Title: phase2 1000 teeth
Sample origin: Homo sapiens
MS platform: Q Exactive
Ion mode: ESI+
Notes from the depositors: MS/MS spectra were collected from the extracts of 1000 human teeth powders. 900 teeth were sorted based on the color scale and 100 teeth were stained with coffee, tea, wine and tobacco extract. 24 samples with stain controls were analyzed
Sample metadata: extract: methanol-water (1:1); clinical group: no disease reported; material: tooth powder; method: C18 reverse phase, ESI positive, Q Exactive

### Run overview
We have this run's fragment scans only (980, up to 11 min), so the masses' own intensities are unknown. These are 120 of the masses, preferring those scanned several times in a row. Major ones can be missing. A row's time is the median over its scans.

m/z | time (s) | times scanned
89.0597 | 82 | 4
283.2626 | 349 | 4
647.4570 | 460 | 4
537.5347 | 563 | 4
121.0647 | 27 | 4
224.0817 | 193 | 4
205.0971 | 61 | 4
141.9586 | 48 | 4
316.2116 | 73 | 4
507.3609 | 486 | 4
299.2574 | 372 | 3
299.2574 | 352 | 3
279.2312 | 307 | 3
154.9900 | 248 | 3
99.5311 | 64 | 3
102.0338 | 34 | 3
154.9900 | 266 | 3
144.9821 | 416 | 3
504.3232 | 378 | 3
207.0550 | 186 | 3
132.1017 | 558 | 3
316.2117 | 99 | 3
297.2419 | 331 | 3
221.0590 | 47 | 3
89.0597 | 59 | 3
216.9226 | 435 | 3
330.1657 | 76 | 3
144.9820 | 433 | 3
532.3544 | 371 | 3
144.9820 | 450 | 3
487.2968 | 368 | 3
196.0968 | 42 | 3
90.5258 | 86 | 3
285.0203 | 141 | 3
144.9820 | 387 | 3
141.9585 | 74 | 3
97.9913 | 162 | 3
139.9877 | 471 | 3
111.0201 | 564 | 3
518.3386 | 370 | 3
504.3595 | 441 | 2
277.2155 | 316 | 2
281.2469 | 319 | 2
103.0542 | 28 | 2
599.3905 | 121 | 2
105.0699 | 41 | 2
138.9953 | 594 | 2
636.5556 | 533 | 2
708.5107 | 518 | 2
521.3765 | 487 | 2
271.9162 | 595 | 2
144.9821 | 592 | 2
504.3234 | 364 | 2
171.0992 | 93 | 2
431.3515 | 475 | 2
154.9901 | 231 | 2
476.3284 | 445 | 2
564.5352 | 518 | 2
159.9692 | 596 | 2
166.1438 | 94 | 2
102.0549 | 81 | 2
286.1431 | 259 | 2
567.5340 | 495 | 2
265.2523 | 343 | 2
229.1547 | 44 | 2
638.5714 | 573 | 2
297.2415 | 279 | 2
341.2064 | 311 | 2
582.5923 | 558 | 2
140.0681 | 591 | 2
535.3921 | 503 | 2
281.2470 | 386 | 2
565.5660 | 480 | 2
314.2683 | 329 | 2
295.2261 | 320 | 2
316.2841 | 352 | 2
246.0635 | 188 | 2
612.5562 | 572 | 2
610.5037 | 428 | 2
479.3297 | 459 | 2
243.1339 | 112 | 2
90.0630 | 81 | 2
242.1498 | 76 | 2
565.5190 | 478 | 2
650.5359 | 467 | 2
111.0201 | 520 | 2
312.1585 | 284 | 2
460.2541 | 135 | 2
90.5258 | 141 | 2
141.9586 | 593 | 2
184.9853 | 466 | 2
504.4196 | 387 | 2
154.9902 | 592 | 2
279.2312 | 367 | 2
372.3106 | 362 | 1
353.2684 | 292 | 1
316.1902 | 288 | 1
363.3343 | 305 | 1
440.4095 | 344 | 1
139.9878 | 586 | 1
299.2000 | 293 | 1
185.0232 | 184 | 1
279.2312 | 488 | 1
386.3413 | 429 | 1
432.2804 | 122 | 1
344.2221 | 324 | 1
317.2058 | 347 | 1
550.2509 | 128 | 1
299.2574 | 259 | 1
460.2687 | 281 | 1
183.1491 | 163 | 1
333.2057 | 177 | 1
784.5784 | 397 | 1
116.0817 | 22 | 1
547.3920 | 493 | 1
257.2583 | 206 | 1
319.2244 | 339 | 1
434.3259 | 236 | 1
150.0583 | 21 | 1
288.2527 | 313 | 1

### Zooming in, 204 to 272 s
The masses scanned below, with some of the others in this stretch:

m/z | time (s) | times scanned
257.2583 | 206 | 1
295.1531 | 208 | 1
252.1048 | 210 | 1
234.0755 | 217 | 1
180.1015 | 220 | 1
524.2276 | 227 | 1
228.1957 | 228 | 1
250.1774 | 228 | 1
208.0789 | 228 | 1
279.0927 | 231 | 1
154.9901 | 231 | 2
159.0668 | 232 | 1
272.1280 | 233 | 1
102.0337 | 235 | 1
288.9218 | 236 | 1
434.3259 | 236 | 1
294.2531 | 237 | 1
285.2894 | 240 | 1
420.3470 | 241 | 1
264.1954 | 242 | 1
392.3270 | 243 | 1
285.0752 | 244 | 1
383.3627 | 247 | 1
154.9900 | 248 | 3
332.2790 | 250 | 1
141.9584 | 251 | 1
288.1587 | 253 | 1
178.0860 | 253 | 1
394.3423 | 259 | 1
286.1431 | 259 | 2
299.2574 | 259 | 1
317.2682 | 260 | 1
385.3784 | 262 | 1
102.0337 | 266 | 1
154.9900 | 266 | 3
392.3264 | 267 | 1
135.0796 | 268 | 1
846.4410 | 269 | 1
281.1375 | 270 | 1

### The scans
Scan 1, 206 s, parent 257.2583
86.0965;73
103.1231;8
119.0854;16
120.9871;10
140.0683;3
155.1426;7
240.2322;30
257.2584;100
Neutral losses: H3N (ammonia) to 240.2322. C15H32N2O, [M+H]+: CCCCCCCCCC(=O)NCCCCCN or an isomer (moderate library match).

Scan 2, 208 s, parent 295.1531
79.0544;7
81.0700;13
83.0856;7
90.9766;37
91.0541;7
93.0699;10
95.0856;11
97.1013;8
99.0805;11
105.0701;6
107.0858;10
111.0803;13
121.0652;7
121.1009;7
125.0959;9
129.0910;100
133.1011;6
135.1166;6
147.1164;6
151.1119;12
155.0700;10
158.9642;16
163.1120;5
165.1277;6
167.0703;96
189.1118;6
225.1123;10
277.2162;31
Ion C16H23O5+, likely [M+H]+ of C16H22O5; structure open. A better scan would help confirm this. Estimated probability 0.75.

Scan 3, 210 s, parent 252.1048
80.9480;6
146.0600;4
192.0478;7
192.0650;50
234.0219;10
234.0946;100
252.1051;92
Losses from the precursor: H2O to 234.0946. Ion C13H18NO2S+, likely [M+H]+ of C13H17NO2S; structure open. A better scan would help confirm this. Estimated probability 0.87.

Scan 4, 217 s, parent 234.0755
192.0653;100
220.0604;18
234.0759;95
Losses from the precursor: C2H2O to 192.0653. Peaks explained: 220.0604 C11H10NO4+, 192.0653 C10H10NO3+. Ion C12H12NO4+, likely [M+H]+ of C12H11NO4; structure open. Estimated probability 0.86.

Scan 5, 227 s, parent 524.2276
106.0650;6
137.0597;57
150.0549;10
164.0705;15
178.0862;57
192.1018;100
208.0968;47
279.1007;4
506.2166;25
Assigned product ions: 192.1018 C11H14NO2+, 178.0862 C10H12NO2+, 137.0597 C8H9O2+. Tentative composition C29H34NO8+. Estimated probability 0.85.

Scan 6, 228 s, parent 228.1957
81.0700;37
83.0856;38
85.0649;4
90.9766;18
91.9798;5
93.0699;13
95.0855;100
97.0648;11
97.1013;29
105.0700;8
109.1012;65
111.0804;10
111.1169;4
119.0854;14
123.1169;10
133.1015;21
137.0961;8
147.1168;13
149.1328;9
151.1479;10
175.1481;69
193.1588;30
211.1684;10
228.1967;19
Assigned ions: 193.1588 C13H21O+, 175.1481 C13H19+, 109.1012 C8H13+, 95.0855 C7H11+, 83.0856 C6H11+, 81.0700 C6H9+. Composition C13H26NO2+; not identified further. Estimated probability 1.00. Likely class: Fatty Acyls.

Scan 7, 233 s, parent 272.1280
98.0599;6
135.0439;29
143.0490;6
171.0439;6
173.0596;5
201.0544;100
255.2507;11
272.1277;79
The precursor loses C4H9N (pyrrolidine) to 201.0544. C16H17NO3, [M+H]+: Piperyline or an isomer (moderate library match). O=C(C=CC=Cc1ccc2c(c1)OCO2)N1CCCC1. Belongs to Organoheterocyclic compounds / Benzodioxoles.

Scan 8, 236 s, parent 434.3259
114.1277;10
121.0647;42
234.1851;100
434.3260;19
Peaks explained: 234.1851 C15H24NO+, 121.0647 C8H9O+. Composition C26H44NO4+; not identified further. Estimated probability 0.94.

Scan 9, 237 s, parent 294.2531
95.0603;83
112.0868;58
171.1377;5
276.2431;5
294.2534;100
Fragments: 276.2431 C17H30N3+, 112.0868 C5H10N3+, 95.0603 C5H7N2+. Ion C17H32N3O+, likely [M+H]+ of C17H31N3O; structure open. Estimated probability 0.98. Likely class: Fatty Acyls.

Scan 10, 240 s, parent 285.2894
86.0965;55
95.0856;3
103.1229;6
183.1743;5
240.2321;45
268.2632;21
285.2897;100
Assigned ions: 268.2632 C17H34NO+, 240.2321 C15H30NO+, 86.0965 C5H12N+. Ion C17H37N2O+, likely [M+H]+ of C17H36N2O; structure open. Estimated probability 0.89.

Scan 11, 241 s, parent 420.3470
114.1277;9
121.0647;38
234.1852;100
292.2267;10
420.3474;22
Fragments: 292.2267 C18H30NO2+, 234.1852 C15H24NO+, 121.0647 C8H9O+. Tentative composition C26H46NO3+. Estimated probability 0.90.
Chance of each structure for C26H45NO3 [M+H]+:
  12-hydroxy-N-[2-(4-hydroxyphenyl)ethyl]octadecanamide, CCCCCCC(O)CCCCCCCCCCC(=O)NCCc1ccc(O)cc1 (0.21)
  not listed (0.79)

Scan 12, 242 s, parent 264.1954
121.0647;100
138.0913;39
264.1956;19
Fragments: 138.0913 C8H12NO+, 121.0647 C8H9O+. Best structure, with high confidence: N-[2-(4-hydroxyphenyl)ethyl]octanamide, CCCCCCCC(=O)NCCc1ccc(O)cc1 (C16H25NO2, [M+H]+). Estimated probability 0.92. Likely class: Phenols.
Chance of each structure for C16H25NO2 [M+H]+:
  N-[2-(4-hydroxyphenyl)ethyl]octanamide, CCCCCCCC(=O)NCCc1ccc(O)cc1 (0.92)
  not listed (0.08)

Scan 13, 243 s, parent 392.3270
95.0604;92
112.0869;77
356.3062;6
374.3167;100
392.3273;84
Peaks explained: 374.3167 C23H40N3O+, 356.3062 C23H38N3+, 112.0869 C5H10N3+, 95.0604 C5H7N2+. Ion C23H42N3O2+, likely [M+H]+ of C23H41N3O2; structure open. Estimated probability 0.97. Likely class: Fatty Acyls.

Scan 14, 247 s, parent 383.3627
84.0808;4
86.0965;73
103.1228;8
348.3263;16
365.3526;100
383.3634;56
Fragment formulas: 365.3526 C23H45N2O+, 86.0965 C5H12N+. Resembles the [M+H]+ spectrum of 3-hydroxytetradecanoyl cadaverine (CCCCCCCCCCCC(O)CC(=O)NCCCCCN, m/z 329.3163); the precursor differs by +C4H6. 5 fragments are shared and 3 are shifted. So [M+H]+ of C23H46N2O2. The link is tentative.

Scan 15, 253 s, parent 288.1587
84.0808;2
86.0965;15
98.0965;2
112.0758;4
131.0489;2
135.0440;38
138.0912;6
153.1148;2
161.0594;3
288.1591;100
Characteristic ions: 135.0440 methylenedioxybenzyl or methoxybenzoyl. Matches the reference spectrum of Piperanine. Formula C17H21NO3, ion [M+H]+, structure C(=O)(C=CCCc1ccc2c(c1)OCO2)N1CCCCC1. Stereochemistry is not determined. Compound class: Organoheterocyclic compounds / Benzodioxoles.

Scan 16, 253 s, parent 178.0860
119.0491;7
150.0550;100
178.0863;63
Losses from the precursor: C2H4 to 150.0550. Assigned product ions: 150.0550 C8H8NO2+, 119.0491 C8H7O+. Ion C10H12NO2+, likely [M+H]+ of C10H11NO2; structure open. Estimated probability 0.90.
Chance of each structure for C10H11NO2 [M+H]+:
  4-(azetidin-1-yl)benzoic acid, O=C(O)c1ccc(N2CCC2)cc1 (0.05)
  1,2,3,4-tetrahydroquinoline-6-carboxylic acid, O=C(O)c1ccc2c(c1)CCCN2 (0.05)
  not listed (0.90)

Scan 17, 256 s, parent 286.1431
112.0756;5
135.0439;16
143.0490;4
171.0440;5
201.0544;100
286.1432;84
Fragment formulas: 201.0544 C12H9O3+, 171.0440 C11H7O2+, 143.0490 C10H7O+, 135.0439 C8H7O2+, 112.0756 C6H10NO+. [M+H]+ of Piperine (C17H19NO3); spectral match. C1Oc2ccc(C=CC=CC(=O)N3CCCCC3)cc2O1 No standard was run, so an isomer is possible. (Alkaloids and derivatives)

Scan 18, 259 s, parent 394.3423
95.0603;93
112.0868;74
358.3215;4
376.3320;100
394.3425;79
Fragment formulas: 376.3320 C23H42N3O+, 358.3215 C23H40N3+, 112.0868 C5H10N3+, 95.0603 C5H7N2+. Ion C23H44N3O2+, likely [M+H]+ of C23H43N3O2; structure open. Estimated probability 0.99. Likely class: Fatty Acyls.
Chance of each structure for C23H43N3O2 [M+H]+:
  CCCCCCC(O)CCCCCCCCCCC(=O)NCCc1c[nH]cn1 (in silico) (0.21)
  not listed (0.79)

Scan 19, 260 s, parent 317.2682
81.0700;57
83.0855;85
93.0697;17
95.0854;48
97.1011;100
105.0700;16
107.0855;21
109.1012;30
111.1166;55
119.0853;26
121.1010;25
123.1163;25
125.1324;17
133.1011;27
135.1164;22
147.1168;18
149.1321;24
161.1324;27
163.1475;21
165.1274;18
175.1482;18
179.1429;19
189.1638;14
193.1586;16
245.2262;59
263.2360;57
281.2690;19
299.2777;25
Peaks explained: 97.1011 C7H13+, 83.0855 C6H11+. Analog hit: 8-hydroxy-8-(3-octyloxiran-2-yl)octanoic acid | CCCCCCCCC1OC1C(O)CCCCCCC(=O)O | [M+H]+ | delta +2.0157 | +H2. (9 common, 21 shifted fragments) Likely C18H36O4, observed as [M+H]+. Treat the relationship as a lead only.

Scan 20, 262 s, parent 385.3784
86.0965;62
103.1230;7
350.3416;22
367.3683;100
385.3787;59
Assigned product ions: 367.3683 C23H47N2O+, 350.3416 C23H44NO+, 103.1230 C5H15N2+, 86.0965 C5H12N+. Level 3: related to the [M+H]+ ion of 3-hydroxylauroyl cadaverine, CCCCCCCCCC(O)CC(=O)NCCCCCN, with +C6H12 (+84.0939 Da). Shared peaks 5, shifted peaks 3. That gives C23H48N2O2 ([M+H]+). Reads as C6H12 more (longer chain). The link is tentative.

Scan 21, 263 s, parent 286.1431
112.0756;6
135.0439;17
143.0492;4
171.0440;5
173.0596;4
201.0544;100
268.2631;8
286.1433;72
Fragment formulas: 201.0544 C12H9O3+, 171.0440 C11H7O2+, 135.0439 C8H7O2+, 112.0756 C6H10NO+. C17H19NO3, seen as [M+H]+. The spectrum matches Piperine, O=C(C=CC=Cc1ccc2c(c1)OCO2)N1CCCCC1 (MSI level 2). Class: Alkaloids and derivatives.

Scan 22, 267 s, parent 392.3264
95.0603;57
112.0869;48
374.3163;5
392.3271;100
Assigned ions: 112.0869 C5H10N3+, 95.0603 C5H7N2+. Ion C23H42N3O2+, likely [M+H]+ of C23H41N3O2; structure open. Estimated probability 0.94. Likely class: Fatty Acyls.

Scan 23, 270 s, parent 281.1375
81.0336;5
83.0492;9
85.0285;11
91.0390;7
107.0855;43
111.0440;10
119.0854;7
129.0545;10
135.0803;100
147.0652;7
Assigned product ions: 135.0803 C9H11O+, 107.0855 C8H11+. Composition C15H21O5+; not identified further. Estimated probability 0.99.
Chance of each structure for C15H22O6 [M+H-H2O]+:
  Cc1ccc(C2OC(CO)C(O)C(C(O)CO)O2)cc1C (0.09)
  Cc1ccc(C2OCC(O)C(C(O)C(O)CO)O2)c(C)c1 (0.05)
  not listed (0.86)

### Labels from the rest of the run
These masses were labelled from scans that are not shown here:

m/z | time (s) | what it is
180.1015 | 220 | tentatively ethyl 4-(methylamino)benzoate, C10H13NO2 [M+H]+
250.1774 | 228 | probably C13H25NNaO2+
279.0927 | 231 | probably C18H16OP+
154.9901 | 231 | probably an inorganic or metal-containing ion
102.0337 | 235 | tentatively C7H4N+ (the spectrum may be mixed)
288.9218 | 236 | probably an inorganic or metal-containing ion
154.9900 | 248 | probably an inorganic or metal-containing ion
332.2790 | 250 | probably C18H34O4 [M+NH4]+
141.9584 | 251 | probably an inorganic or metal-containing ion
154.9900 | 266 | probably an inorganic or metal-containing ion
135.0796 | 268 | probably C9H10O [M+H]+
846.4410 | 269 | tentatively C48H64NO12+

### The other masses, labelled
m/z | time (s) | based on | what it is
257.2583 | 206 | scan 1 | tentatively CCCCCCCCCC(=O)NCCCCCN or an isomer, C15H32N2O [M+H]+
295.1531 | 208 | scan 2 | probably C16H22O5 [M+H]+
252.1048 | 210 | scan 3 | probably C13H17NO2S [M+H]+
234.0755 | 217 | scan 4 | probably C12H11NO4 [M+H]+
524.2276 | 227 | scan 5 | tentatively C29H34NO8+
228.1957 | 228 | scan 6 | C13H26NO2+
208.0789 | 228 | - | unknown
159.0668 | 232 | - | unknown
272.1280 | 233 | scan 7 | tentatively Piperyline or an isomer, C16H17NO3 [M+H]+
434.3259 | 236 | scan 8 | C26H44NO4+
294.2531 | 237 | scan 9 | probably C17H31N3O [M+H]+
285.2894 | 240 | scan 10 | probably C17H36N2O [M+H]+
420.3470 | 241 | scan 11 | tentatively C26H46NO3+
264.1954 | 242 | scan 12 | N-[2-(4-hydroxyphenyl)ethyl]octanamide, C16H25NO2 [M+H]+
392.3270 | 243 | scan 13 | probably C23H41N3O2 [M+H]+
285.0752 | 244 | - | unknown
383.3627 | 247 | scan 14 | probably C23H46N2O2 [M+H]+
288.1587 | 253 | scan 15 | putatively Piperanine, C17H21NO3 [M+H]+
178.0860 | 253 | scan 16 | probably C10H11NO2 [M+H]+
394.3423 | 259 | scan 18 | probably C23H43N3O2 [M+H]+
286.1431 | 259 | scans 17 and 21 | putatively Piperine, C17H19NO3 [M+H]+
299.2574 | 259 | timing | probably [M+H-H2O]+ of the molecule that gives 317.2682 (C18H36O4)
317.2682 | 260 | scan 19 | probably C18H36O4 [M+H]+
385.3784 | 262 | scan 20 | probably C23H48N2O2 [M+H]+
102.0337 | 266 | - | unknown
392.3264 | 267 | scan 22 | probably C23H41N3O2 [M+H]+
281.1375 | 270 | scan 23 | C15H21O5+

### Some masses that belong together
- At 260 s, 2 masses probably come from one molecule, C18H36O4: 317.2682 [M+H]+ and 299.2574 [M+H-H2O]+.